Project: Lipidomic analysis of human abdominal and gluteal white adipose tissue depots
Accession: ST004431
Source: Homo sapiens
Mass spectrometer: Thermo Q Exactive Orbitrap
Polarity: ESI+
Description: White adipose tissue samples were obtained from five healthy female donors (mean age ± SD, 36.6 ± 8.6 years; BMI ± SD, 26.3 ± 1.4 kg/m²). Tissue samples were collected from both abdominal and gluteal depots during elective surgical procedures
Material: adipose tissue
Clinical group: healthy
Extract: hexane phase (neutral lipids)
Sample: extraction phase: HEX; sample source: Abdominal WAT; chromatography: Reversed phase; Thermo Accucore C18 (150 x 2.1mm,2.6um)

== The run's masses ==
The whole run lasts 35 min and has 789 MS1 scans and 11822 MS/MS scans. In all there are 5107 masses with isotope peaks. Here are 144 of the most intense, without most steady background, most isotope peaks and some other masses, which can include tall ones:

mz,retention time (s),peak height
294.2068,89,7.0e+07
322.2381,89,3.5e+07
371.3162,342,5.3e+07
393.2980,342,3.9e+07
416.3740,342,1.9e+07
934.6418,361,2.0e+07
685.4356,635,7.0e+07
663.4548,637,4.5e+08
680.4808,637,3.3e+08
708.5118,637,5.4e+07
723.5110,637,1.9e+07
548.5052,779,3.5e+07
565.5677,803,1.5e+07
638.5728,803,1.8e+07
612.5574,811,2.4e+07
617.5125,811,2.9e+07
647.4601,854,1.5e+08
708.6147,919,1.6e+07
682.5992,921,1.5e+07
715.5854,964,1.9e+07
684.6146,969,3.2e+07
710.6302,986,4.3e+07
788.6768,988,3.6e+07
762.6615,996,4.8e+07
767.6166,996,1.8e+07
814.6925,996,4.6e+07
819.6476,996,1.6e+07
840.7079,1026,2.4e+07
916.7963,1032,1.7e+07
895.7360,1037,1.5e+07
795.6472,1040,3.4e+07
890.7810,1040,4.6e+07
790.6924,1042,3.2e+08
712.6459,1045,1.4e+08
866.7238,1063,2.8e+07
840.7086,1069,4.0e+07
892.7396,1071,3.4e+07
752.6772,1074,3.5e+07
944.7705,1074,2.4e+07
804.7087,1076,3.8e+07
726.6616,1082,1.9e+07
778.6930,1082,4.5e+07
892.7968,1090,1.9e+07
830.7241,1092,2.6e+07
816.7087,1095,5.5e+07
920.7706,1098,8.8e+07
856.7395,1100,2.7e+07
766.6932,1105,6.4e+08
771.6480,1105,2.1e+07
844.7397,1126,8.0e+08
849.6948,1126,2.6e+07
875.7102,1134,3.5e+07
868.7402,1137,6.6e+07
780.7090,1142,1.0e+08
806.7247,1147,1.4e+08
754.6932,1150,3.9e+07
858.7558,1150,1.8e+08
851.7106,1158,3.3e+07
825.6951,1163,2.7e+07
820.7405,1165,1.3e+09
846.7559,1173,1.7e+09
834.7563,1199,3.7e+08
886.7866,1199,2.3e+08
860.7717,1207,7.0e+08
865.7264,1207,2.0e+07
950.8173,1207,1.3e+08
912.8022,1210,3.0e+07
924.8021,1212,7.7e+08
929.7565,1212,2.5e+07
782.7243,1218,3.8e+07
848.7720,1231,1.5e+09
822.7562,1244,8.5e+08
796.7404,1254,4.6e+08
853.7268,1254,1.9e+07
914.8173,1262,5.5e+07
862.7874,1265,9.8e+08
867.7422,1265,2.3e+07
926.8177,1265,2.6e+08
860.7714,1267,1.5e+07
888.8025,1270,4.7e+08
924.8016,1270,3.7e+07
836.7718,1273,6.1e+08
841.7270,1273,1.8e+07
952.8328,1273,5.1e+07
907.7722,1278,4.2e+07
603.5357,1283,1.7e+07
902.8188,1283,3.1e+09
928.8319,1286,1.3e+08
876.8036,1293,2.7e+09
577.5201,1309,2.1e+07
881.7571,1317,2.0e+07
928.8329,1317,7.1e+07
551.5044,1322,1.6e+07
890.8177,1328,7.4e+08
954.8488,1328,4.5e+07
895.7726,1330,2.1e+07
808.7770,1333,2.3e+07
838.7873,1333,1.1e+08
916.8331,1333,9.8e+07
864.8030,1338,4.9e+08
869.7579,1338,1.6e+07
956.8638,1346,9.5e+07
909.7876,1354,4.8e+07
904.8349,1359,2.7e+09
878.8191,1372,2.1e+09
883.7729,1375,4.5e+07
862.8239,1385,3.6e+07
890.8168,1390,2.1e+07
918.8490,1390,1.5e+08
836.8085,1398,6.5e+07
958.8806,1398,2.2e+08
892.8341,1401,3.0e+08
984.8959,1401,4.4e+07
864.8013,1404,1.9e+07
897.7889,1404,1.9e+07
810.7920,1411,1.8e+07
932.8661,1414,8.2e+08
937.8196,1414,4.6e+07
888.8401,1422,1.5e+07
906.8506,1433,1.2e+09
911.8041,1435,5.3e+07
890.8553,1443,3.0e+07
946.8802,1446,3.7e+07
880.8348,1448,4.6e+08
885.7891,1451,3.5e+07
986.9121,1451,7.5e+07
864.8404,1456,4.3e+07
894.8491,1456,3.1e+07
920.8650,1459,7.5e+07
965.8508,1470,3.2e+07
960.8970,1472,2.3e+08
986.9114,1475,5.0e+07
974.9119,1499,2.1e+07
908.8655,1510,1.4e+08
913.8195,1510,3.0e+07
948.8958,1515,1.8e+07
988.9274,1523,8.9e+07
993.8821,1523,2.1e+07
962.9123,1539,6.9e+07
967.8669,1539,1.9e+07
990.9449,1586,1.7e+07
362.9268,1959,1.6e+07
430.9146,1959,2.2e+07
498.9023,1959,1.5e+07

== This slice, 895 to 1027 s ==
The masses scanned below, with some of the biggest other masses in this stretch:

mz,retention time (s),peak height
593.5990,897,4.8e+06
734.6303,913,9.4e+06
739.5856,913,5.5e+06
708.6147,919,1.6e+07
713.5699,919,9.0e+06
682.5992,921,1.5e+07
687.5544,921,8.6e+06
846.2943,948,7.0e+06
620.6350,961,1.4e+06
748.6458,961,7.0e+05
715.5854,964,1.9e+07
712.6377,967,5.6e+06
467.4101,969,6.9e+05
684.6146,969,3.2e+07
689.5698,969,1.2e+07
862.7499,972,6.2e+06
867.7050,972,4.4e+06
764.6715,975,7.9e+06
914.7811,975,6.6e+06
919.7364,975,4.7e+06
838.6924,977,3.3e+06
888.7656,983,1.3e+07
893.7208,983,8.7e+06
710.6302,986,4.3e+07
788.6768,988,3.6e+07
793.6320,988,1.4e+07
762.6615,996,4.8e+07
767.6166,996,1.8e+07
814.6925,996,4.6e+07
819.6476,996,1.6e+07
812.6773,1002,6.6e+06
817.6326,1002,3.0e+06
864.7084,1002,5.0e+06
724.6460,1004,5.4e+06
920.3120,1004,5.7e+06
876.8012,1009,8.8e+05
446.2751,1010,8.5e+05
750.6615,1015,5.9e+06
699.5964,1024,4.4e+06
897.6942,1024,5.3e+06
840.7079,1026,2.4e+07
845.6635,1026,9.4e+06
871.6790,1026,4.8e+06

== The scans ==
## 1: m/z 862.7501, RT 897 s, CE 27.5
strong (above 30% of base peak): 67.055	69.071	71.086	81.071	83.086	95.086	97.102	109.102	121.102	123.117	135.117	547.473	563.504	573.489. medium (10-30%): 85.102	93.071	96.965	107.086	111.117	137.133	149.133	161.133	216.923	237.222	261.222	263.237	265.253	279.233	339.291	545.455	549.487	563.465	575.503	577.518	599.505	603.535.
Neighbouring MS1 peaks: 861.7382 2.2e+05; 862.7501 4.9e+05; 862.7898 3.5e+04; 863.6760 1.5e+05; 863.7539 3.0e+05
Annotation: Composition C53H100NO7+; not identified further. Likely class: Glycerolipids.
Peak formulas, by exact mass:
  67.055: C5H7+
  69.071: C5H9+
  71.086: C5H11+
  81.071: C6H9+
  83.086: C6H11+
  85.102: C6H13+
  93.071: C7H9+
  95.086: C7H11+
  97.102: C7H13+
  107.086: C8H11+
  109.102: C8H13+
  111.117: C8H15+
  161.133: C12H17+
  237.222: C16H29O+
  261.222: C18H29O+
  263.237: C18H31O+
  265.253: C18H33O+
  279.233: C18H31O2+
  339.291: C21H39O3+
  547.473: C35H63O4+
  573.489: C37H65O4+

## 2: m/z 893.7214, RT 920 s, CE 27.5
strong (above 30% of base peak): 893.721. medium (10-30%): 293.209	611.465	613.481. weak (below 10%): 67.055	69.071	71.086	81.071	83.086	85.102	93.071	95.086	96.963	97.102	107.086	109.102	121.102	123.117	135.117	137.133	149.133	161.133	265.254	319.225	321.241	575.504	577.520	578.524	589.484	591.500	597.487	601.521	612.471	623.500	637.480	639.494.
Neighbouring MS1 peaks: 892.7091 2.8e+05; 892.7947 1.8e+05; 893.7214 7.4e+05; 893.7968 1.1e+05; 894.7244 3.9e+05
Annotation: Ion formula probably C55H98NaO7+.
Peak formulas, by exact mass:
  67.055: C5H7+
  69.071: C5H9+
  71.086: C5H11+
  81.071: C6H9+
  83.086: C6H11+
  85.102: C6H13+
  93.071: C7H9+
  95.086: C7H11+
  97.102: C7H13+
  107.086: C8H11+
  109.102: C8H13+
  161.133: C12H17+
  265.254: C18H33O+
  293.209: C16H30NaO3+
  319.225: C18H32NaO3+
  321.241: C18H34NaO3+
  575.504: C35H68NaO4+
  597.487: C37H66NaO4+
  611.465: C37H64NaO5+
  613.481: C37H66NaO5+
  893.721: C55H98NaO7+ (precursor)

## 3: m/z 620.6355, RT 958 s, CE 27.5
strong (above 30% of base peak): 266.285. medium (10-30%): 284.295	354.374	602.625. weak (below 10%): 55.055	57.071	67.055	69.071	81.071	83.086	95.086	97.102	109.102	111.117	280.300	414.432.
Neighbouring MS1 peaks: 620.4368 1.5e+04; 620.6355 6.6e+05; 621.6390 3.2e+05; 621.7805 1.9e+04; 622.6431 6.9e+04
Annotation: Composition C41H82NO2+; not identified further.
Peak formulas, by exact mass:
  69.071: C5H9+
  83.086: C6H11+
  97.102: C7H13+
  266.285: C18H36N+
  284.295: C18H38NO+
  354.374: C23H48NO+
  602.625: C41H80NO+ (H2O lost)
Candidates for C41H81NO2 [M+H]+, with the chance of each:
  CCCCCCCCCCCCCC=CC(O)C(C)NC(=O)CCCCCCCCCCCCCCCCCCCCCC (in silico) 21%
  none of these 79%

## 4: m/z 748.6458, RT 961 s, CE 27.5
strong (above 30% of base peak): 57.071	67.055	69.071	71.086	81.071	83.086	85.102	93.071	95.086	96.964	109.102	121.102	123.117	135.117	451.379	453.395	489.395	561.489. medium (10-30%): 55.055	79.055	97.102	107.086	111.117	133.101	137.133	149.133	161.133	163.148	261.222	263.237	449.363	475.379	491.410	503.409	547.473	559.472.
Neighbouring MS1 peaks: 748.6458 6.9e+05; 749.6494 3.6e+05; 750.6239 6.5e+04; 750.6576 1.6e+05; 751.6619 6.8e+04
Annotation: triacylglycerol; TG 43:3; C46H82O6; [M+NH4]+.
Peak formulas, by exact mass:
  55.055: C4H7+
  57.071: C4H9+
  67.055: C5H7+
  69.071: C5H9+
  71.086: C5H11+
  79.055: C6H7+
  81.071: C6H9+
  83.086: C6H11+
  85.102: C6H13+
  93.071: C7H9+
  95.086: C7H11+
  97.102: C7H13+
  107.086: C8H11+
  109.102: C8H13+
  111.117: C8H15+
  133.101: C10H13+
  161.133: C12H17+
  163.148: C12H19+
  261.222: C18H29O+
  263.237: C18H31O+
  449.363: C28H49O4+
  451.379: C28H51O4+
  453.395: C28H53O4+
  475.379: C30H51O4+
  489.395: C31H53O4+
  491.410: C31H55O4+
  547.473: C35H63O4+
  561.489: C36H65O4+ (C10H21NO2 lost)

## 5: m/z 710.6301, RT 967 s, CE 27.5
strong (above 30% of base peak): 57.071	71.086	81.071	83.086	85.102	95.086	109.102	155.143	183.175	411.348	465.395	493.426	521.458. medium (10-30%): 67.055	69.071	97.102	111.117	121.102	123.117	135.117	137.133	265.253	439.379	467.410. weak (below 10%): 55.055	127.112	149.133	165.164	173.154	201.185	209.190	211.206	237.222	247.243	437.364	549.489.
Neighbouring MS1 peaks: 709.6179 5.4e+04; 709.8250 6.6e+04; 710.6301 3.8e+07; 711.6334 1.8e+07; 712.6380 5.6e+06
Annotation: Level 3: TG 40:1 | C43H80O6 | [M+NH4]+.
Peak formulas, by exact mass:
  55.055: C4H7+
  57.071: C4H9+
  67.055: C5H7+
  69.071: C5H9+
  71.086: C5H11+
  81.071: C6H9+
  83.086: C6H11+
  85.102: C6H13+
  95.086: C7H11+
  97.102: C7H13+
  109.102: C8H13+
  111.117: C8H15+
  127.112: C8H15O+
  155.143: C10H19O+
  165.164: C12H21+
  173.154: C10H21O2+
  183.175: C12H23O+
  201.185: C12H25O2+
  209.190: C14H25O+
  211.206: C14H27O+
  237.222: C16H29O+
  247.243: C18H31+
  265.253: C18H33O+
  411.348: C25H47O4+
  437.364: C27H49O4+
  439.379: C27H51O4+
  465.395: C29H53O4+
  467.410: C29H55O4+
  493.426: C31H57O4+
  521.458: C33H61O4+ (C10H23NO2 lost)
  549.489: C35H65O4+ (C8H19NO2 lost)

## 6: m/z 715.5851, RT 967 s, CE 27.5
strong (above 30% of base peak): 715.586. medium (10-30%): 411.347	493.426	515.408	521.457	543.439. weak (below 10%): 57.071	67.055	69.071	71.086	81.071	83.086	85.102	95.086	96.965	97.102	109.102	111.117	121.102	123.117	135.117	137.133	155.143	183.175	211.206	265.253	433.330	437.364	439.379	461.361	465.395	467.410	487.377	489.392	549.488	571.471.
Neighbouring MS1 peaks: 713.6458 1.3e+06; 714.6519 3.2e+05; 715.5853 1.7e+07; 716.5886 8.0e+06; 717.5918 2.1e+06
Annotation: Ion C43H80NaO6+, likely [M+Na]+ of C43H80O6; structure open.
Peak formulas, by exact mass:
  57.071: C4H9+
  67.055: C5H7+
  69.071: C5H9+
  71.086: C5H11+
  81.071: C6H9+
  83.086: C6H11+
  85.102: C6H13+
  95.086: C7H11+
  97.102: C7H13+
  109.102: C8H13+
  111.117: C8H15+
  155.143: C10H19O+
  183.175: C12H23O+
  211.206: C14H27O+
  265.253: C18H33O+
  433.330: C25H46NaO4+
  439.379: C25H52NaO4+
  461.361: C27H50NaO4+
  487.377: C29H52NaO4+
  489.392: C29H54NaO4+
  515.408: C31H56NaO4+
  543.439: C33H60NaO4+ (C10H20O2 lost)
  571.471: C35H64NaO4+ (C8H16O2 lost)
  715.586: C43H80NaO6+ (precursor)

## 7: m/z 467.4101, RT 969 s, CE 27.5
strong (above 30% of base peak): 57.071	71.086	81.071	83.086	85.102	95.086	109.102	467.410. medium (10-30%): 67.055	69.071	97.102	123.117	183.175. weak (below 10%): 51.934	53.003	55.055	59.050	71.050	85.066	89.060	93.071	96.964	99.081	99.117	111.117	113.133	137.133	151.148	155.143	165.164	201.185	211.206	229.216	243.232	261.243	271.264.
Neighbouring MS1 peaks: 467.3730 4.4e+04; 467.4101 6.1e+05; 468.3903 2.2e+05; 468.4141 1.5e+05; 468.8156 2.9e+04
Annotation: Comes out with scan 6, whose fragments include this mass, so it may be a piece formed before the scan. From this scan alone: Ion formula probably C29H55O4+.
Peak formulas, by exact mass:
  55.055: C4H7+
  57.071: C4H9+
  67.055: C5H7+
  69.071: C5H9+
  71.086: C5H11+
  81.071: C6H9+
  83.086: C6H11+
  85.102: C6H13+
  95.086: C7H11+
  97.102: C7H13+
  99.117: C7H15+
  109.102: C8H13+
  111.117: C8H15+
  183.175: C12H23O+
  201.185: C12H25O2+
  211.206: C14H27O+
  467.410: C29H55O4+ (precursor)

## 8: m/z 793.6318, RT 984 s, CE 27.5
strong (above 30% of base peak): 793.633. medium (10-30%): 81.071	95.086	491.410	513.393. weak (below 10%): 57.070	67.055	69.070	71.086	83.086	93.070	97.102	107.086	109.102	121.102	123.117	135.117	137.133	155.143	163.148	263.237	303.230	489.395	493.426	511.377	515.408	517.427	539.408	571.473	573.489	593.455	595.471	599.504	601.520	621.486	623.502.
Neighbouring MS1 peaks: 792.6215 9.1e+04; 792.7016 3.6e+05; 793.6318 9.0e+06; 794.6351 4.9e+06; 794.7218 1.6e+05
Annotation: Ion formula probably C49H86NaO6+.
Peak formulas, by exact mass:
  57.070: C4H9+
  67.055: C5H7+
  69.070: C5H9+
  71.086: C5H11+
  81.071: C6H9+
  83.086: C6H11+
  93.070: C7H9+
  95.086: C7H11+
  97.102: C7H13+
  107.086: C8H11+
  109.102: C8H13+
  155.143: C10H19O+
  163.148: C12H19+
  263.237: C18H31O+
  511.377: C31H52NaO4+
  513.393: C31H54NaO4+
  515.408: C31H56NaO4+
  539.408: C33H56NaO4+
  593.455: C37H62NaO4+
  595.471: C37H64NaO4+ (C12H22O2 lost)
  621.486: C39H66NaO4+ (C10H20O2 lost)
  623.502: C39H68NaO4+ (C10H18O2 lost)
  793.633: C49H86NaO6+ (precursor)

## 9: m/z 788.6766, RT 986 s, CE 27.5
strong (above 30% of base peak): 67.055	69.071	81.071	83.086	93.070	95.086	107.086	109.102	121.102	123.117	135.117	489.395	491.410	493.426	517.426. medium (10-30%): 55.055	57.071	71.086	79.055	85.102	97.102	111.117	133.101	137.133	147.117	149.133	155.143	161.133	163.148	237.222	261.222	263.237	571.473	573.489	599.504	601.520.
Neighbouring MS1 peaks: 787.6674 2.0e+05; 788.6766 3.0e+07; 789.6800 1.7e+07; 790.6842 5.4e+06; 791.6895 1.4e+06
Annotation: Level 3: TG 46:4 | C49H86O6 | [M+NH4]+.
Peak formulas, by exact mass:
  55.055: C4H7+
  57.071: C4H9+
  67.055: C5H7+
  69.071: C5H9+
  71.086: C5H11+
  79.055: C6H7+
  81.071: C6H9+
  83.086: C6H11+
  85.102: C6H13+
  93.070: C7H9+
  95.086: C7H11+
  97.102: C7H13+
  107.086: C8H11+
  109.102: C8H13+
  111.117: C8H15+
  133.101: C10H13+
  147.117: C11H15+
  155.143: C10H19O+
  161.133: C12H17+
  163.148: C12H19+
  237.222: C16H29O+
  261.222: C18H29O+
  263.237: C18H31O+
  489.395: C31H53O4+
  491.410: C31H55O4+
  493.426: C31H57O4+
  517.426: C33H57O4+
  571.473: C37H63O4+
  573.489: C37H65O4+
  599.504: C39H67O4+ (C10H23NO2 lost)

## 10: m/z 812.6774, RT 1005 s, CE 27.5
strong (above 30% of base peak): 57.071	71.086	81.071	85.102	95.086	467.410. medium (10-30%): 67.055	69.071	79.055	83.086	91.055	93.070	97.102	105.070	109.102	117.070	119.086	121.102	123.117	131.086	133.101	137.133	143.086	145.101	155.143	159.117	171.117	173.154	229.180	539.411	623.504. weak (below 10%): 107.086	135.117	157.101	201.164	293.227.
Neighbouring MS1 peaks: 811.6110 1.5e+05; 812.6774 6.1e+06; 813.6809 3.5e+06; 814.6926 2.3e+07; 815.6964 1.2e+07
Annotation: triacylglycerol; TG 48:6; C51H86O6; [M+NH4]+.
Peak formulas, by exact mass:
  57.071: C4H9+
  67.055: C5H7+
  69.071: C5H9+
  71.086: C5H11+
  79.055: C6H7+
  81.071: C6H9+
  83.086: C6H11+
  85.102: C6H13+
  91.055: C7H7+
  93.070: C7H9+
  95.086: C7H11+
  97.102: C7H13+
  105.070: C8H9+
  107.086: C8H11+
  109.102: C8H13+
  117.070: C9H9+
  119.086: C9H11+
  131.086: C10H11+
  133.101: C10H13+
  143.086: C11H11+
  145.101: C11H13+
  155.143: C10H19O+
  157.101: C12H13+
  159.117: C12H15+
  171.117: C13H15+
  173.154: C10H21O2+
  201.164: C15H21+
  229.180: C13H25O3+
  293.227: C22H29+
  467.410: C29H55O4+
  539.411: C35H55O4+

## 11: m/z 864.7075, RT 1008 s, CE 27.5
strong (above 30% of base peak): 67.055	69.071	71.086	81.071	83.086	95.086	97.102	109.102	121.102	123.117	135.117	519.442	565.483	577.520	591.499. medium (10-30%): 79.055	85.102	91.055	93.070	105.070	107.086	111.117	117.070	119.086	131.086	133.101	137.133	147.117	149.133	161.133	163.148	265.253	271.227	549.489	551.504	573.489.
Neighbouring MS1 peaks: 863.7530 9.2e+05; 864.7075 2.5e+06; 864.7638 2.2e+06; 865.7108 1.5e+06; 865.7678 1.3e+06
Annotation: triacylglycerol; TG 52:8; C55H90O6; [M+NH4]+.
Peak formulas, by exact mass:
  67.055: C5H7+
  69.071: C5H9+
  71.086: C5H11+
  79.055: C6H7+
  81.071: C6H9+
  83.086: C6H11+
  85.102: C6H13+
  91.055: C7H7+
  93.070: C7H9+
  95.086: C7H11+
  97.102: C7H13+
  105.070: C8H9+
  107.086: C8H11+
  109.102: C8H13+
  111.117: C8H15+
  117.070: C9H9+
  119.086: C9H11+
  131.086: C10H11+
  133.101: C10H13+
  147.117: C11H15+
  161.133: C12H17+
  163.148: C12H19+
  265.253: C18H33O+
  271.227: C16H31O3+
  519.442: C33H59O4+
  549.489: C35H65O4+
  565.483: C35H65O5+
  573.489: C37H65O4+
  577.520: C37H69O4+
  591.499: C37H67O5+

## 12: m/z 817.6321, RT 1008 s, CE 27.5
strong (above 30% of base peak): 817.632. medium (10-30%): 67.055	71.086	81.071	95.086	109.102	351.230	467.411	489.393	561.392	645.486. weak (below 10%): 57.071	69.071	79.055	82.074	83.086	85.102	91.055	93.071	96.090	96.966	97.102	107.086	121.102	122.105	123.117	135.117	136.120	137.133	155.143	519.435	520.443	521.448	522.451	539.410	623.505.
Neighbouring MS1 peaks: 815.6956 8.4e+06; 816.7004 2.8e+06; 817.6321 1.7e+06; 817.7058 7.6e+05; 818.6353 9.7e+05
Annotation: Comes out with scan 10, and the two masses fit one molecule, C51H86O6, as [M+NH4]+ there and [M+Na]+ here. The ion is then C51H86NaO6+.
Peak formulas, by exact mass:
  57.071: C4H9+
  67.055: C5H7+
  69.071: C5H9+
  71.086: C5H11+
  79.055: C6H7+
  81.071: C6H9+
  83.086: C6H11+
  85.102: C6H13+
  91.055: C7H7+
  93.071: C7H9+
  95.086: C7H11+
  97.102: C7H13+
  107.086: C8H11+
  109.102: C8H13+
  155.143: C10H19O+
  351.230: C22H32NaO2+
  489.393: C29H54NaO4+
  561.392: C35H54NaO4+
  645.486: C41H66NaO4+ (C10H20O2 lost)
  817.632: C51H86NaO6+ (precursor)

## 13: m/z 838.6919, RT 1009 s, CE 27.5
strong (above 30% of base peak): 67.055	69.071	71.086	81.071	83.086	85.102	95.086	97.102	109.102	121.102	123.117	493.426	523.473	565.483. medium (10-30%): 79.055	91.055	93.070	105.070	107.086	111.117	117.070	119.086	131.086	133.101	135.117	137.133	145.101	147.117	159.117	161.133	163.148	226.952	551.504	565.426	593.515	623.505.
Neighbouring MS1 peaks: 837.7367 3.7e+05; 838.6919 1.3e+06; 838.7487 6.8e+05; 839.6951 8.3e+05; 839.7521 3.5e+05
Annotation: Level 3: TG 50:7 | C53H88O6 | [M+NH4]+.
Peak formulas, by exact mass:
  67.055: C5H7+
  69.071: C5H9+
  71.086: C5H11+
  79.055: C6H7+
  81.071: C6H9+
  83.086: C6H11+
  85.102: C6H13+
  91.055: C7H7+
  93.070: C7H9+
  95.086: C7H11+
  97.102: C7H13+
  105.070: C8H9+
  107.086: C8H11+
  109.102: C8H13+
  111.117: C8H15+
  117.070: C9H9+
  119.086: C9H11+
  131.086: C10H11+
  133.101: C10H13+
  145.101: C11H13+
  147.117: C11H15+
  159.117: C12H15+
  161.133: C12H17+
  163.148: C12H19+
  493.426: C31H57O4+
  523.473: C33H63O4+
  551.504: C35H67O4+
  565.426: C37H57O4+
  593.515: C37H69O5+
  623.505: C41H67O4+

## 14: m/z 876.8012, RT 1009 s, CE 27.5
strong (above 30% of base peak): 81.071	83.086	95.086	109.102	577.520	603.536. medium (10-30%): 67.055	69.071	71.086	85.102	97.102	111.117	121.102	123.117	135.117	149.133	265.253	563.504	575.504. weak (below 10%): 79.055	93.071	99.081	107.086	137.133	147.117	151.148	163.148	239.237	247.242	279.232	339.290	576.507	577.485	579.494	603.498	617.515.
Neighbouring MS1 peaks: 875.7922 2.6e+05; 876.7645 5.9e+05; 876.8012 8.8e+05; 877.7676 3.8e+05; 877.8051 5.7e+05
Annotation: triacylglycerol; TG 52:2; C55H102O6; [M+NH4]+.
Peak formulas, by exact mass:
  67.055: C5H7+
  69.071: C5H9+
  71.086: C5H11+
  79.055: C6H7+
  81.071: C6H9+
  83.086: C6H11+
  85.102: C6H13+
  93.071: C7H9+
  95.086: C7H11+
  97.102: C7H13+
  99.081: C6H11O+
  107.086: C8H11+
  109.102: C8H13+
  111.117: C8H15+
  147.117: C11H15+
  151.148: C11H19+
  163.148: C12H19+
  247.242: C18H31+
  265.253: C18H33O+
  279.232: C18H31O2+
  339.290: C21H39O3+
  563.504: C36H67O4+
  577.485: C36H65O5+
  577.520: C37H69O4+
  603.536: C39H71O4+

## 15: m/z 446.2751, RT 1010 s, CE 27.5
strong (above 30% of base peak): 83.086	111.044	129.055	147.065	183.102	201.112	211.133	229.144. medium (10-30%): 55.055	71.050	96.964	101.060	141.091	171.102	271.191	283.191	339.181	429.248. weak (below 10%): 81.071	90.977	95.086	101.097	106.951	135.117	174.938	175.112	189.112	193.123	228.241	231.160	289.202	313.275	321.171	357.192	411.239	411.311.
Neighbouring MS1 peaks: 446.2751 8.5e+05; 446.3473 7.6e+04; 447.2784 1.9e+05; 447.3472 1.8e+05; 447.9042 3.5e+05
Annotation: Ion C22H40NO8+, likely [M+NH4]+ of C22H36O8; structure open.
Peak formulas, by exact mass:
  55.055: C4H7+
  71.050: C4H7O+
  83.086: C6H11+
  95.086: C7H11+
  101.060: C5H9O2+
  101.097: C6H13O+
  111.044: C6H7O2+
  129.055: C6H9O3+
  141.091: C8H13O2+
  147.065: C6H11O4+
  171.102: C9H15O3+
  183.102: C10H15O3+
  193.123: C12H17O2+
  201.112: C10H17O4+
  211.133: C12H19O3+
  229.144: C12H21O4+
  231.160: C12H23O4+
  271.191: C15H27O4+ (C7H13NO4 lost)
  283.191: C16H27O4+ (C6H13NO4 lost)
  289.202: C15H29O5+ (C7H11NO3 lost)
  357.192: C18H29O7+ (C4H11NO lost)
  411.239: C22H35O7+ (H2O + NH3 lost)
Candidates for C22H36O8 [M+NH4]+, with the chance of each:
  O=C1CCCCC(=O)OCCCCOC(=O)CCCCC(=O)OCCCCCCO1 (in silico) 9%
  CC1(C)COC(=O)CCCCC(=O)OCC(C)(C)COC(=O)CCCCC(=O)OC1 4%
  O=C1CCCCCCC(=O)OCCCCOC(=O)CCCCC(=O)OCCCCO1 (in silico) 3%
  none of these 84%

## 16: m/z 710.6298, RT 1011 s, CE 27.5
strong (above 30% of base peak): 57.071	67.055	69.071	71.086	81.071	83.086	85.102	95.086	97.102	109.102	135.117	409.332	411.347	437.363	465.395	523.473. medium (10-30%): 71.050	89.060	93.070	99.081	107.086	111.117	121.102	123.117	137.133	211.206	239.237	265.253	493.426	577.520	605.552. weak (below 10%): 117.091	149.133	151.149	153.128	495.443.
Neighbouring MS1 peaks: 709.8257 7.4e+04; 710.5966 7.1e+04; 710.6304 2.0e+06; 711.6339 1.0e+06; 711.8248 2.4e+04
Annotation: Level 3: TG 40:1 | C43H80O6 | [M+NH4]+.
Peak formulas, by exact mass:
  57.071: C4H9+
  67.055: C5H7+
  69.071: C5H9+
  71.050: C4H7O+
  71.086: C5H11+
  81.071: C6H9+
  83.086: C6H11+
  85.102: C6H13+
  93.070: C7H9+
  95.086: C7H11+
  97.102: C7H13+
  99.081: C6H11O+
  107.086: C8H11+
  109.102: C8H13+
  111.117: C8H15+
  117.091: C6H13O2+
  151.149: C11H19+
  153.128: C10H17O+
  211.206: C14H27O+
  239.237: C16H31O+
  265.253: C18H33O+
  409.332: C25H45O4+
  411.347: C25H47O4+
  437.363: C27H49O4+
  465.395: C29H53O4+
  493.426: C31H57O4+
  495.443: C31H59O4+
  523.473: C33H63O4+ (C10H21NO2 lost)
  577.520: C37H69O4+ (C6H15NO2 lost)
  605.552: C39H73O4+ (C4H11NO2 lost)

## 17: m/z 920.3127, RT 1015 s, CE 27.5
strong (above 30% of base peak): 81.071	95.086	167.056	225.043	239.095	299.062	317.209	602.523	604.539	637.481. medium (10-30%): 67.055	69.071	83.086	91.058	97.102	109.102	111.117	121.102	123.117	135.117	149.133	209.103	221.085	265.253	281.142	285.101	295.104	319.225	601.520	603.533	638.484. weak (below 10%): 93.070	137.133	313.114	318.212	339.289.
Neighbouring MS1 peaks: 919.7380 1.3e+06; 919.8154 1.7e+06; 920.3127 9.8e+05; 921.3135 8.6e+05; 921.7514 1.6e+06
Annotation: Reads as siloxane background ion. This scan alone may not settle the call. The spectrum may be mixed.

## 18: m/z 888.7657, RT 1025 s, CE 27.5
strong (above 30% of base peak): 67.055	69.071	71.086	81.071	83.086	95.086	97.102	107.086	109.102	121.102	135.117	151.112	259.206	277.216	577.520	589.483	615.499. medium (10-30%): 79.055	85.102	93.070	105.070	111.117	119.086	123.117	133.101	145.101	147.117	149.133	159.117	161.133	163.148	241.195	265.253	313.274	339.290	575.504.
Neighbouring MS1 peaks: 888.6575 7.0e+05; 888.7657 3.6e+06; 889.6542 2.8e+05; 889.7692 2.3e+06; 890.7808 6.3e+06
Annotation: Composition C55H102NO7+; not identified further.
Peak formulas, by exact mass:
  67.055: C5H7+
  69.071: C5H9+
  71.086: C5H11+
  79.055: C6H7+
  81.071: C6H9+
  83.086: C6H11+
  85.102: C6H13+
  93.070: C7H9+
  95.086: C7H11+
  97.102: C7H13+
  105.070: C8H9+
  107.086: C8H11+
  109.102: C8H13+
  111.117: C8H15+
  119.086: C9H11+
  133.101: C10H13+
  145.101: C11H13+
  147.117: C11H15+
  151.112: C10H15O+
  159.117: C12H15+
  161.133: C12H17+
  163.148: C12H19+
  241.195: C18H25+
  259.206: C18H27O+
  339.290: C21H39O3+
  575.504: C37H67O4+
  577.520: C37H69O4+
  589.483: C37H65O5+
  615.499: C39H67O5+

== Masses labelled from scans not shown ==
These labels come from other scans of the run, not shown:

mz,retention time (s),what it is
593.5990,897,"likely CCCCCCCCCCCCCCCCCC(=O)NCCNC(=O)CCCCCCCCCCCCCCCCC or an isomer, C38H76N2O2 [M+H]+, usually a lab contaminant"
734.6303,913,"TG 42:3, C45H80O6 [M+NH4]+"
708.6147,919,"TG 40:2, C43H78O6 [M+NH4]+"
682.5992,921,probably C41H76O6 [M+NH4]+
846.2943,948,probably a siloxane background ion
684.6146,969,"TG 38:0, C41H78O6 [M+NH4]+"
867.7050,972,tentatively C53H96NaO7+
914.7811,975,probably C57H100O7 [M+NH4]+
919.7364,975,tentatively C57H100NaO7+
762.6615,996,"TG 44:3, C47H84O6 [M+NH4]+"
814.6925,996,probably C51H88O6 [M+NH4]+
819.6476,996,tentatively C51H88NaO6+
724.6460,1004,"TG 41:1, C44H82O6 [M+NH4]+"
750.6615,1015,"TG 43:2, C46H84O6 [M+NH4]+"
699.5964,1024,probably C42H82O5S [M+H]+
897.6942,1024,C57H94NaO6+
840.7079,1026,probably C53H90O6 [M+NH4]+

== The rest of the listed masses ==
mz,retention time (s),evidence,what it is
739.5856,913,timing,probably [M+Na]+ of the molecule that gives 734.6303 (TG 42:3)
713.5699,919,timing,probably [M+Na]+ of the molecule that gives 708.6147 (TG 40:2)
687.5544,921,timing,probably [M+Na]+ of the molecule that gives 682.5992 (C41H76O6)
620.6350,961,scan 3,C41H82NO2+
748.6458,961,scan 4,"TG 43:3, C46H82O6 [M+NH4]+"
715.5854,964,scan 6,probably C43H80O6 [M+Na]+
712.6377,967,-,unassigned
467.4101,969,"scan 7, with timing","C29H55O4+, probably an in-source fragment of the molecule that gives 715.5854 (C43H80O6)"
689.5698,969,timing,probably [M+Na]+ of the molecule that gives 684.6146 (TG 38:0)
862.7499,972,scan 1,C53H100NO7+
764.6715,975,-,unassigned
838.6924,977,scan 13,"TG 50:7, C53H88O6 [M+NH4]+"
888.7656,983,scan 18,C55H102NO7+
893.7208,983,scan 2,tentatively C55H98NaO7+
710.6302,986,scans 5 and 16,"TG 40:1, C43H80O6 [M+NH4]+"
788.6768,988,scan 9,"TG 46:4, C49H86O6 [M+NH4]+"
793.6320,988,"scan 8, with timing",probably [M+Na]+ of the molecule that gives 788.6768 (TG 46:4)
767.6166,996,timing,probably [M+Na]+ of the molecule that gives 762.6615 (TG 44:3)
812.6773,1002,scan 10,"TG 48:6, C51H86O6 [M+NH4]+"
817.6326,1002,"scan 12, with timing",probably [M+Na]+ of the molecule that gives 812.6773 (TG 48:6)
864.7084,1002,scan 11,"TG 52:8, C55H90O6 [M+NH4]+"
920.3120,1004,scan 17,probably a siloxane background ion
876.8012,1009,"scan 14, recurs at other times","TG 52:2, C55H102O6 [M+NH4]+ (perhaps background, or a peak's tail)"
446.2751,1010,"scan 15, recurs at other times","probably C22H36O8 [M+NH4]+ (perhaps background, or a peak's tail)"
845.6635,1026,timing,probably [M+Na]+ of the molecule that gives 840.7079 (C53H90O6)
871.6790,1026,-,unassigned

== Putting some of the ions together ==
- At 913 s, 2 masses probably come from one molecule, TG 42:3 (C45H80O6): 734.6303 [M+NH4]+ and 739.5856 [M+Na]+.
- At 919 s, 2 masses probably come from one molecule, TG 40:2 (C43H78O6): 708.6147 [M+NH4]+ and 713.5699 [M+Na]+.
- At 921 s, 2 masses probably come from one molecule, C41H76O6: 682.5992 [M+NH4]+ and 687.5544 [M+Na]+.
- At 964 s, 2 masses probably come from one molecule, C43H80O6: 715.5854 [M+Na]+ and 467.4101 fragment.
- At 969 s, 2 masses probably come from one molecule, TG 38:0 (C41H78O6): 684.6146 [M+NH4]+ and 689.5698 [M+Na]+.
- At 988 s, 2 masses probably come from one molecule, TG 46:4 (C49H86O6): 788.6768 [M+NH4]+ and 793.6320 [M+Na]+.
- At 996 s, 2 masses probably come from one molecule, TG 44:3 (C47H84O6): 762.6615 [M+NH4]+ and 767.6166 [M+Na]+.
- At 1002 s, 2 masses probably come from one molecule, TG 48:6 (C51H86O6): 812.6773 [M+NH4]+ and 817.6326 [M+Na]+.
- At 1026 s, 2 masses probably come from one molecule, C53H90O6: 840.7079 [M+NH4]+ and 845.6635 [M+Na]+.